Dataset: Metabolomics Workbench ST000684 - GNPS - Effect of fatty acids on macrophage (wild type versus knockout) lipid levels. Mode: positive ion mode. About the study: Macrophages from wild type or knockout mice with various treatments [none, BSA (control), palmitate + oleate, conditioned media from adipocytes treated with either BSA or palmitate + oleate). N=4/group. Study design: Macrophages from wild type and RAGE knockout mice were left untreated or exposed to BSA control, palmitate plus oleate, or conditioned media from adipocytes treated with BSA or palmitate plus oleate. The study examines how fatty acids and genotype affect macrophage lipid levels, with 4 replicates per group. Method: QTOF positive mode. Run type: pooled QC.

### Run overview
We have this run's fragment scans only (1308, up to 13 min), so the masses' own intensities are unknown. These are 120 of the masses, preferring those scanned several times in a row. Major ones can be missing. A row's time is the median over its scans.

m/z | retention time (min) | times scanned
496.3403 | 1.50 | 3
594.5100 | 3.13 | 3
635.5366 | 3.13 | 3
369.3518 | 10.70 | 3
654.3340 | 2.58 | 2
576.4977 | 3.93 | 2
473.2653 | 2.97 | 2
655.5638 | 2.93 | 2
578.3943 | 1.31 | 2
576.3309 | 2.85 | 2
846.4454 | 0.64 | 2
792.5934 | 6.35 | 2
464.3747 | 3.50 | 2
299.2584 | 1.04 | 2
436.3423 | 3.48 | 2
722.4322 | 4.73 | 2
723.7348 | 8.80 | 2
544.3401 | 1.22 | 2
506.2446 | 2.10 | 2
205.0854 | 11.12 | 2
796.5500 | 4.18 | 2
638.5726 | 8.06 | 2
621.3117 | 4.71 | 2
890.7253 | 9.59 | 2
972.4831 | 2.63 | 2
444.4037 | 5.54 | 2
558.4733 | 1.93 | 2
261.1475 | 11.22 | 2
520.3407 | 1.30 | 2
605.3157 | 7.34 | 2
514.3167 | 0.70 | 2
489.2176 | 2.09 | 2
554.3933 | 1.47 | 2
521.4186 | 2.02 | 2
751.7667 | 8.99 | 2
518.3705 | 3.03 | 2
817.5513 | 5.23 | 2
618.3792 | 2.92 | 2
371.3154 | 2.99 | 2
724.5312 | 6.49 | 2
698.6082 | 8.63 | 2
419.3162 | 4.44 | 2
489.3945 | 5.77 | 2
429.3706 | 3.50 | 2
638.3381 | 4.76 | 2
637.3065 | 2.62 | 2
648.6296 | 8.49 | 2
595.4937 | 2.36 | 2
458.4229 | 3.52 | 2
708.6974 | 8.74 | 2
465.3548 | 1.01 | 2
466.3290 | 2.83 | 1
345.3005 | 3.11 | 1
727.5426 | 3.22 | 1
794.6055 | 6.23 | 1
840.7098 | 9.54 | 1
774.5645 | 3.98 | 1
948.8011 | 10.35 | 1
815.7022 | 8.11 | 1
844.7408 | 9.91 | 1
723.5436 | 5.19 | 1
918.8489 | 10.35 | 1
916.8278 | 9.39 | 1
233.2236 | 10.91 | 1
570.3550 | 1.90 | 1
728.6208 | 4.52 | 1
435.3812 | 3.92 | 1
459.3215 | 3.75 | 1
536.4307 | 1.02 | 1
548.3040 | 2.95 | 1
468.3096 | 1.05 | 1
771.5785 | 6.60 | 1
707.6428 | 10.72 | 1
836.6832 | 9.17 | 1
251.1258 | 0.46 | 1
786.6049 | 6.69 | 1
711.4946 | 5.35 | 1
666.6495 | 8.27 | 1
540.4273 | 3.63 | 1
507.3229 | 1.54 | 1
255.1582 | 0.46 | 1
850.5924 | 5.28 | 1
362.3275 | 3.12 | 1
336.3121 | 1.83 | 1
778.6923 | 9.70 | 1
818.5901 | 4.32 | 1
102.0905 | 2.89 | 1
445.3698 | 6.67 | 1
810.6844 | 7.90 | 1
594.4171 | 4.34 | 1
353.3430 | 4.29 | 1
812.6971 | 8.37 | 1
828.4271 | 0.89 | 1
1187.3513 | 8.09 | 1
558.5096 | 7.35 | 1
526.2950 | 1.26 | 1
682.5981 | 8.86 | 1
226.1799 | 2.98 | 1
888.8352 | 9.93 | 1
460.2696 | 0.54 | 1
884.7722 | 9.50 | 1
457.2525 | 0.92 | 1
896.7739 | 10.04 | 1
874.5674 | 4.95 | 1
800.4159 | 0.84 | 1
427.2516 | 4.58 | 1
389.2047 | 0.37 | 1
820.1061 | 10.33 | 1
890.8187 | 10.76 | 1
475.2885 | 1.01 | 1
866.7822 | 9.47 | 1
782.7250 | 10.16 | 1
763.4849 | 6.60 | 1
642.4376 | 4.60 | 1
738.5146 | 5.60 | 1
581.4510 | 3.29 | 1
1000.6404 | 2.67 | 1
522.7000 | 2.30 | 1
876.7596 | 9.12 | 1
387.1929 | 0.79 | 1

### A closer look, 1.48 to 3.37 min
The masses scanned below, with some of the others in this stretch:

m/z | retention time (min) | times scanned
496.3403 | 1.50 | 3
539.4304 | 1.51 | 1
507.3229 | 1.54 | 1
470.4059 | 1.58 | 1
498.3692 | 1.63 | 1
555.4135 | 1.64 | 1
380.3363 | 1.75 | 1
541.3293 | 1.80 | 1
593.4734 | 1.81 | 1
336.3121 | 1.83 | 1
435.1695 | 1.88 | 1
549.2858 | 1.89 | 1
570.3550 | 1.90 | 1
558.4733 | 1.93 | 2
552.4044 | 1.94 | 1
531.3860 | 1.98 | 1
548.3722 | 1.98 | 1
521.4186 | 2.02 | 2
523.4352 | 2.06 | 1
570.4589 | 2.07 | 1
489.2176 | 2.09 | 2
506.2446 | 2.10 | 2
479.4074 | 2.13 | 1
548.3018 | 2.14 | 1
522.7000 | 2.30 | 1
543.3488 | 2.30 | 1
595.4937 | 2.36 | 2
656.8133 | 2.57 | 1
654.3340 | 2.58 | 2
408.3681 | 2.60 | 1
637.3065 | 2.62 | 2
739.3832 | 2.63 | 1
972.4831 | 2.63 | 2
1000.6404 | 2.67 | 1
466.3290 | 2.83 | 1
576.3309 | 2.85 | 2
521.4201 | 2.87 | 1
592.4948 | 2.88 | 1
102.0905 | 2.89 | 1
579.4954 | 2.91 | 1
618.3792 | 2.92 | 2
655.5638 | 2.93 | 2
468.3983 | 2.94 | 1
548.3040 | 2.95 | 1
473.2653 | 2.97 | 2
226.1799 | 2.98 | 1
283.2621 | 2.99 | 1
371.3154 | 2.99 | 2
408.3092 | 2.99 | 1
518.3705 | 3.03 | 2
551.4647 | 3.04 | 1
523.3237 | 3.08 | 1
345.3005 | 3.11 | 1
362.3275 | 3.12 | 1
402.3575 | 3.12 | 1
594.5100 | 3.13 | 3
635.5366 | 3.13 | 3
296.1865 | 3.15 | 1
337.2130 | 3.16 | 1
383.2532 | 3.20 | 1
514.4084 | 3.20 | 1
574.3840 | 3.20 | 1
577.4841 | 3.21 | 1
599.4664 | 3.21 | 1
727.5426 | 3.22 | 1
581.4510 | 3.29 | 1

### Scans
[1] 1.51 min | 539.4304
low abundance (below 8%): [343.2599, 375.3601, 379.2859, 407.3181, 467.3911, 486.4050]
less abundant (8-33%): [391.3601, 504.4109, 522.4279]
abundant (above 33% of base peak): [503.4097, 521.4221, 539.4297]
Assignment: Likely formula C32H58O6 ([M+H]+, ion C32H59O6+). Estimated probability 0.72.
Candidates for C32H58O6 [M+H]+, with the chance of each:
- 13,20-dioxodotriacontanedioic acid, O=C(O)CCCCCCCCCCCC(=O)CCCCCCC(=O)CCCCCCCCCCCC(=O)O, p=0.11
- not listed, p=0.89
Peak formulas, by exact mass:
- 539.4297 C32H59O6+ precursor
- 521.4221 C32H57O5+ (H2O lost)
- 503.4097 C32H55O4+ (2 H2O lost)
- 379.2859 C23H39O4+
- 375.3601 C26H47O+

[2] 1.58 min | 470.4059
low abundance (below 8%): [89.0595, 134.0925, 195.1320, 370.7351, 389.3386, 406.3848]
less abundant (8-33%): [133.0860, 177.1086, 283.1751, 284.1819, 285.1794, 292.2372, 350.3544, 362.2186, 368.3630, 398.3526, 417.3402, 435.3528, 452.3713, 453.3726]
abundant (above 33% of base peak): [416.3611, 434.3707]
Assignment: Small ions: 133.0860 C6H13O3+, 89.0595 C4H9O2+.

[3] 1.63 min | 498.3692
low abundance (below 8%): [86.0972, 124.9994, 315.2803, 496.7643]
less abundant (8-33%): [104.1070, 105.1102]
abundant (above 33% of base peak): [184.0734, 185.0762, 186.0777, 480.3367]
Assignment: Small ions: 104.1070 C5H14NO+, 86.0972 C5H12N+.

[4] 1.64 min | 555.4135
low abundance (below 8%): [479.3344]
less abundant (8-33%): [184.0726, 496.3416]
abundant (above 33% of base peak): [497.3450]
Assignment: Candidate ion formulas, none certain: C27H60N2O7P+, score 0.16.

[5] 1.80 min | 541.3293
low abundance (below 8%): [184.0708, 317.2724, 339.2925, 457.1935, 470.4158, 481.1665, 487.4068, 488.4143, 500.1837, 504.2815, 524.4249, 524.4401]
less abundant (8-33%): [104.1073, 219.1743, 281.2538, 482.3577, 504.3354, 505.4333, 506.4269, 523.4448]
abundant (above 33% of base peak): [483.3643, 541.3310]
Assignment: Small ions: 104.1073 C5H14NO+.

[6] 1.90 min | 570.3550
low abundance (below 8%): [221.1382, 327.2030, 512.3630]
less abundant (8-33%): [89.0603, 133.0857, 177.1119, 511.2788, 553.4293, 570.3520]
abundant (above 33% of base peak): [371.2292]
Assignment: Composition C28H54NNaO7P+; not identified further. This ion alone may not settle the call.

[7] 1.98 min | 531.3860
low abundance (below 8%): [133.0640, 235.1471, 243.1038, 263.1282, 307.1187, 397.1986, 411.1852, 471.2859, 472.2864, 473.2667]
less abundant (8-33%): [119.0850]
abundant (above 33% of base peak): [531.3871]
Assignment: Likely formula C27H56O8 ([M+Na]+, ion C27H56NaO8+). This ion alone may not settle the call. Estimated probability 0.86.
Peak formulas, by exact mass:
- 531.3871 C27H56NaO8+ precursor
- 133.0640 C9H9O+
- 119.0850 C9H11+

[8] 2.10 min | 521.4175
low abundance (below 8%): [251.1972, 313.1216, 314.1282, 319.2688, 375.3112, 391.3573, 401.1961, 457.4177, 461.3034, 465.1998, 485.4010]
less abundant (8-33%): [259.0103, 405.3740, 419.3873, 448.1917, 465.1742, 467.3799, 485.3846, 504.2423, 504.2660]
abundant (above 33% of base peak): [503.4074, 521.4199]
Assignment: Likely formula C32H56O5 ([M+H]+, ion C32H57O5+).

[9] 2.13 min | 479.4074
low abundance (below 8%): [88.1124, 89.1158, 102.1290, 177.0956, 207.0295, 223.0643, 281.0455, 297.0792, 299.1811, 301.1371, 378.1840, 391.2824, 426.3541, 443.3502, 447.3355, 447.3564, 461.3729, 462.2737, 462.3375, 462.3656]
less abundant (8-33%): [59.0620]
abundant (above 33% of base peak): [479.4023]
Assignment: Composition C25H55N2O6+; not identified further. This ion alone may not settle the call.

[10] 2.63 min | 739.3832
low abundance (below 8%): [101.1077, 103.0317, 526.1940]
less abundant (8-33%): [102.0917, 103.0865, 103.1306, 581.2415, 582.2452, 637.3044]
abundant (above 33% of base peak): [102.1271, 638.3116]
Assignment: Small ions: 103.0865 C4H11N2O+, 102.1271 C6H16N+, 102.0917 C5H12NO+, 101.1077 C5H13N2+.

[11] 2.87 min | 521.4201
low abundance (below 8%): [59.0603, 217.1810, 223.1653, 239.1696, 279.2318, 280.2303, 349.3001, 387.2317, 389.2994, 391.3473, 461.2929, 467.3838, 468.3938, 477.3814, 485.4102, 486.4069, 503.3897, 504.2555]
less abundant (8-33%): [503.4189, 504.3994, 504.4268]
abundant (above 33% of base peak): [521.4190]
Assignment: Small ions: 59.0603 C2H7N2+.

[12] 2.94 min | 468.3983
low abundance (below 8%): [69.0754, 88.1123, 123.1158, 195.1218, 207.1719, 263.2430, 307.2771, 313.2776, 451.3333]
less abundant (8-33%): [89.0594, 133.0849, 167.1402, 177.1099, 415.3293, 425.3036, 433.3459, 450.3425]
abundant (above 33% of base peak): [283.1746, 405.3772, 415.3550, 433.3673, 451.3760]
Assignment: Small ions: 89.0594 C4H9O2+, 88.1123 C5H14N+.

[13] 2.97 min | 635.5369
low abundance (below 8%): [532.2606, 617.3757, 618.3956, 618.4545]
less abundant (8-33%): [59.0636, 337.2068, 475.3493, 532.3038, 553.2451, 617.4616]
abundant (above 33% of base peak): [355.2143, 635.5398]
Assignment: Tentative composition C38H71N2O5+. This ion alone may not settle the call.

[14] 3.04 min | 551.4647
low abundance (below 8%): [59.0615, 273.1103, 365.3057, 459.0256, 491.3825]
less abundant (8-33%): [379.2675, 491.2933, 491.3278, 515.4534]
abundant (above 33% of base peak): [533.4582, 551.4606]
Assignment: Tentative composition C29H63N2O7+. This ion alone may not settle the call.

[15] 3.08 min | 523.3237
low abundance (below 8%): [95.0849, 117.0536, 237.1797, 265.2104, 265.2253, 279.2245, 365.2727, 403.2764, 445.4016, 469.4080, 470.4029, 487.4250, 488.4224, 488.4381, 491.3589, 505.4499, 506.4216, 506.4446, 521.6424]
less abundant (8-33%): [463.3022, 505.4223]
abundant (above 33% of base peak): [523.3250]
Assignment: Composition C27H48NaO8+; not identified further. This ion alone may not settle the call.

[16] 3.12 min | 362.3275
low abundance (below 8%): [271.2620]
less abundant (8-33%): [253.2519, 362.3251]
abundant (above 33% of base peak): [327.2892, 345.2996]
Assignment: Probably MG 17:0, C20H40O4, as [M+NH4]+. Estimated probability 0.83.
Peak formulas, by exact mass:
- 362.3251 C20H44NO4+ precursor
- 345.2996 C20H41O4+ (NH3 lost)
- 327.2892 C20H39O3+ (H2O + NH3 lost)
- 271.2620 C17H35O2+ (C3H9NO2 lost)
- 253.2519 C17H33O+

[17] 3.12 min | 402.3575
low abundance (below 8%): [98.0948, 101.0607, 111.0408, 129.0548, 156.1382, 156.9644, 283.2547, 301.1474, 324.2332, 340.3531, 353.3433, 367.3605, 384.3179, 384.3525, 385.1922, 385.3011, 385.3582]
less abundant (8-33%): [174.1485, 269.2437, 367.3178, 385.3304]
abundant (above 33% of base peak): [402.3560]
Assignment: Tentative composition C23H48NO4+.

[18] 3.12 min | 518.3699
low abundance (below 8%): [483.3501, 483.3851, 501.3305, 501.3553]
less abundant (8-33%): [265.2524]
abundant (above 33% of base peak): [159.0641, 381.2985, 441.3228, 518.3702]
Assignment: [M+NH4]+ of C27H48O8; a weak lead is 2,3-diacetyloxypropyl 12-acetyloxyoctadecanoate, CCCCCCC(CCCCCCCCCCC(=O)OCC(COC(C)=O)OC(C)=O)OC(C)=O or something close to it. Estimated probability 0.52.
Candidates for C27H48O8 [M+NH4]+, with the chance of each:
- 2,3-diacetyloxypropyl 12-acetyloxyoctadecanoate, CCCCCCC(CCCCCCCCCCC(=O)OCC(COC(C)=O)OC(C)=O)OC(C)=O, p=0.39
- 1,3-diacetyloxypropan-2-yl 12-acetyloxyoctadecanoate, CCCCCCC(CCCCCCCCCCC(=O)OC(COC(C)=O)COC(C)=O)OC(C)=O, p=0.07
- 2,3-diacetyloxypropyl 10-acetyloxyoctadecanoate, CCCCCCCCC(CCCCCCCCC(=O)OCC(COC(C)=O)OC(C)=O)OC(C)=O, p=0.04
- not listed, p=0.50
Peak formulas, by exact mass:
- 518.3702 C27H52NO8+ precursor
- 441.3228 C25H45O6+ (C2H7NO2 lost)
- 381.2985 C23H41O4+
- 265.2524 C18H33O+
- 159.0641 C7H11O4+

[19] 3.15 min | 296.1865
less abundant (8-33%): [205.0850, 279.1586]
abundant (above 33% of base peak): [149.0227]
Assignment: Likely Dibutyl phthalate, CCCCOC(=O)c1ccccc1C(=O)OCCCC or a close isomer (C16H22O4, [M+NH4]+). Estimated probability 0.90.
Candidates for C16H22O4 [M+NH4]+, with the chance of each:
- Dibutyl phthalate, CCCCOC(=O)c1ccccc1C(=O)OCCCC, p=0.45
- Diisobutyl phthalate, CC(C)COC(=O)c1ccccc1C(=O)OCC(C)C, p=0.03
- not listed, p=0.52
Peak formulas, by exact mass:
- 279.1586 C16H23O4+ (NH3 lost)
- 149.0227 C8H5O3+

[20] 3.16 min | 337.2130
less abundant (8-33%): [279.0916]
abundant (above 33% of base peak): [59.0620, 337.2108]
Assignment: Composition C18H29N2O4+; not identified further. This ion alone may not settle the call. Much of the strong signal is not assigned to this ion.

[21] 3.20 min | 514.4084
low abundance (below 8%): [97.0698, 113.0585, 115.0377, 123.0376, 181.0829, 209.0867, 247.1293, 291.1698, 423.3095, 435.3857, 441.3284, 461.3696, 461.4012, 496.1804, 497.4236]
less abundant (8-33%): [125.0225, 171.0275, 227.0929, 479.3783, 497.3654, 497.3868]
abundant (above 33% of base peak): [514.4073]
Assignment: No annotation.

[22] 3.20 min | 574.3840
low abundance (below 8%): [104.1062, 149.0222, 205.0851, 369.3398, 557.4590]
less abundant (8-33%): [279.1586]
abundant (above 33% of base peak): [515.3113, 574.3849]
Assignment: Likely formula C28H58NO7P ([M+Na]+, ion C28H58NNaO7P+). Estimated probability 0.76.
Peak formulas, by exact mass:
- 574.3849 C28H58NNaO7P+ precursor
- 515.3113 C25H49NaO7P+ (C3H9N lost)
- 279.1586 C16H23O4+
- 205.0851 C12H13O3+
- 149.0222 C8H5O3+
- 104.1062 C5H14NO+

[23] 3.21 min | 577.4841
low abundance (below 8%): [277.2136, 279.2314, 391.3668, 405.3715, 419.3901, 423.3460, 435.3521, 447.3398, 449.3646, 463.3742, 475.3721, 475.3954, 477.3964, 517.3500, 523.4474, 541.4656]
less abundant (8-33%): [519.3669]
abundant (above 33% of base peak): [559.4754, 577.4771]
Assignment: Tentative composition C36H65O5+. This scan alone may not settle the call.

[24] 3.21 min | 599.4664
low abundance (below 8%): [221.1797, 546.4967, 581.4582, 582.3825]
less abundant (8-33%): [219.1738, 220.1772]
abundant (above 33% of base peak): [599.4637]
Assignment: Tentative composition C36H64NaO5+. This ion alone may not settle the call.

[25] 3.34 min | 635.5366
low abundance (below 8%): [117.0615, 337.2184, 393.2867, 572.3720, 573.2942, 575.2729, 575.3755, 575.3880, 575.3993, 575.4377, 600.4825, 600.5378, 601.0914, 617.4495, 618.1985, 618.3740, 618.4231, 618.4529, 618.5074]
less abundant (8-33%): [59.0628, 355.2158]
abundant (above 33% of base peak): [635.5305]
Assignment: Tentative composition C38H71N2O5+. This ion alone may not settle the call.

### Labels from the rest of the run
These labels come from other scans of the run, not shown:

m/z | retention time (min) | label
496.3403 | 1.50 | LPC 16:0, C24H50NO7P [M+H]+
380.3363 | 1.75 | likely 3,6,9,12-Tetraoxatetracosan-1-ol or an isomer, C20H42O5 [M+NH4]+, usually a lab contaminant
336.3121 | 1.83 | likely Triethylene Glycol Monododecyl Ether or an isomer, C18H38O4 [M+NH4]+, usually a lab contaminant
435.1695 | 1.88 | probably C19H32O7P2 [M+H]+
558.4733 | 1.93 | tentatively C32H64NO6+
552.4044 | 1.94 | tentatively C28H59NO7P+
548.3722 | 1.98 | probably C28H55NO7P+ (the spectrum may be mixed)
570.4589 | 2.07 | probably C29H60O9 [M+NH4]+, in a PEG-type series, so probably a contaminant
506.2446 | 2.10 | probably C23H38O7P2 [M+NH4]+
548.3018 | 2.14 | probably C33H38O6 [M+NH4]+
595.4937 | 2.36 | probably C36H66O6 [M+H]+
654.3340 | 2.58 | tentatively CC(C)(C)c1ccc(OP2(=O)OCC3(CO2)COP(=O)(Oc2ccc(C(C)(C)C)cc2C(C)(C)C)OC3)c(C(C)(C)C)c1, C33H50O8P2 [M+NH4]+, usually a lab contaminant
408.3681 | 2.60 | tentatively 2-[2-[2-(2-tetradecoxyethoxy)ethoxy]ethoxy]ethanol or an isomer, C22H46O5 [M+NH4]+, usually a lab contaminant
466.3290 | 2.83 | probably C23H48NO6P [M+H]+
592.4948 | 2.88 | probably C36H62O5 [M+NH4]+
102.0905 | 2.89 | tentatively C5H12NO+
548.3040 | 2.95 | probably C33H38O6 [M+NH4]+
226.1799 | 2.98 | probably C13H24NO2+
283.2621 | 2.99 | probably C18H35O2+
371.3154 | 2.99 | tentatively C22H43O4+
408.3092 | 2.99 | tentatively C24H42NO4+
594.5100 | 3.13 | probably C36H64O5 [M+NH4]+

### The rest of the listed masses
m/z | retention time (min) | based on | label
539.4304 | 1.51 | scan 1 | probably C32H58O6 [M+H]+
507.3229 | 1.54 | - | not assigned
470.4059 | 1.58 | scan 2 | not assigned
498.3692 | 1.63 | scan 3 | not assigned
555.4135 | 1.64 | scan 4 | not assigned
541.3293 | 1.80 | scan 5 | not assigned
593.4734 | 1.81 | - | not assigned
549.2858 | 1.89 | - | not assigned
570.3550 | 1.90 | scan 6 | probably C28H54NNaO7P+
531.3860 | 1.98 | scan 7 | probably C27H56O8 [M+Na]+
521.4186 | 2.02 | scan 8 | probably C32H56O5 [M+H]+
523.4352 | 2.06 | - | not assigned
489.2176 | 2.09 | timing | probably [M+H]+ of the molecule that gives 506.2446 (C23H38O7P2)
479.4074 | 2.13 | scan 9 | probably C25H55N2O6+
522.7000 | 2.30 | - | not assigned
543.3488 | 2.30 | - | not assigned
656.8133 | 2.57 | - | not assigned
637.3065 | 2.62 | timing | probably [M+H]+ of the molecule that gives 654.3340 (C33H50O8P2), usually a lab contaminant
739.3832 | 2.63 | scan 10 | not assigned
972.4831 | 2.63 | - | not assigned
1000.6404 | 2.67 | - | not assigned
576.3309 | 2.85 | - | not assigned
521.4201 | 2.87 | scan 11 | not assigned
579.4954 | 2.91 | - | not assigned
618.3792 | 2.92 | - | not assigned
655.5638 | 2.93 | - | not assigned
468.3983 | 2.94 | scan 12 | not assigned
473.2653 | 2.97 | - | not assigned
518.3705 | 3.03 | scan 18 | tentatively 2,3-diacetyloxypropyl 12-acetyloxyoctadecanoate or an isomer, C27H48O8 [M+NH4]+
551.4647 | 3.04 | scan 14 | tentatively C29H63N2O7+
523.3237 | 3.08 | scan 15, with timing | probably [M+Na]+ of the molecule that gives 518.3705 (C27H48O8)
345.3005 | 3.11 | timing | probably [M+H]+ of the molecule that gives 362.3275 (likely MG 17:0)
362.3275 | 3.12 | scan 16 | likely MG 17:0, C20H40O4 [M+NH4]+
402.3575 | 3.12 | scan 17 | tentatively C23H48NO4+
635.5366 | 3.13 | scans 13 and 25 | tentatively C38H71N2O5+
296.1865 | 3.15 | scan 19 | likely Dibutyl phthalate or an isomer, C16H22O4 [M+NH4]+, usually a lab contaminant
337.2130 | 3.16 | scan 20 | probably C18H29N2O4+ (the spectrum may be mixed)
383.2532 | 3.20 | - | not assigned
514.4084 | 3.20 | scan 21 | not assigned
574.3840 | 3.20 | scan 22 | probably C28H58NO7P [M+Na]+
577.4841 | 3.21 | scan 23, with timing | probably [M+H]+ of the molecule that gives 594.5100 (C36H64O5)
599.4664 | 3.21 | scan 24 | tentatively C36H64NaO5+
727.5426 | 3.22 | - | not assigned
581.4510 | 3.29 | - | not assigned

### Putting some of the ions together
- At 2.10 min, 2 masses probably come from one molecule, C23H38O7P2: 506.2446 [M+NH4]+ and 489.2176 [M+H]+.
- At 2.58 min, 2 masses probably come from one molecule, tentatively CC(C)(C)c1ccc(OP2(=O)OCC3(CO2)COP(=O)(Oc2ccc(C(C)(C)C)cc2C(C)(C)C)OC3)c(C(C)(C)C)c1 (C33H50O8P2), usually a lab contaminant: 654.3340 [M+NH4]+ and 637.3065 [M+H]+.
- At 3.03 min, 2 masses probably come from one molecule, tentatively 2,3-diacetyloxypropyl 12-acetyloxyoctadecanoate or an isomer (C27H48O8): 518.3705 [M+NH4]+ and 523.3237 [M+Na]+.
- At 3.12 min, 2 masses probably come from one molecule, likely MG 17:0 (C20H40O4): 362.3275 [M+NH4]+ and 345.3005 [M+H]+.
- At 3.13 min, 2 masses probably come from one molecule, C36H64O5: 594.5100 [M+NH4]+ and 577.4841 [M+H]+.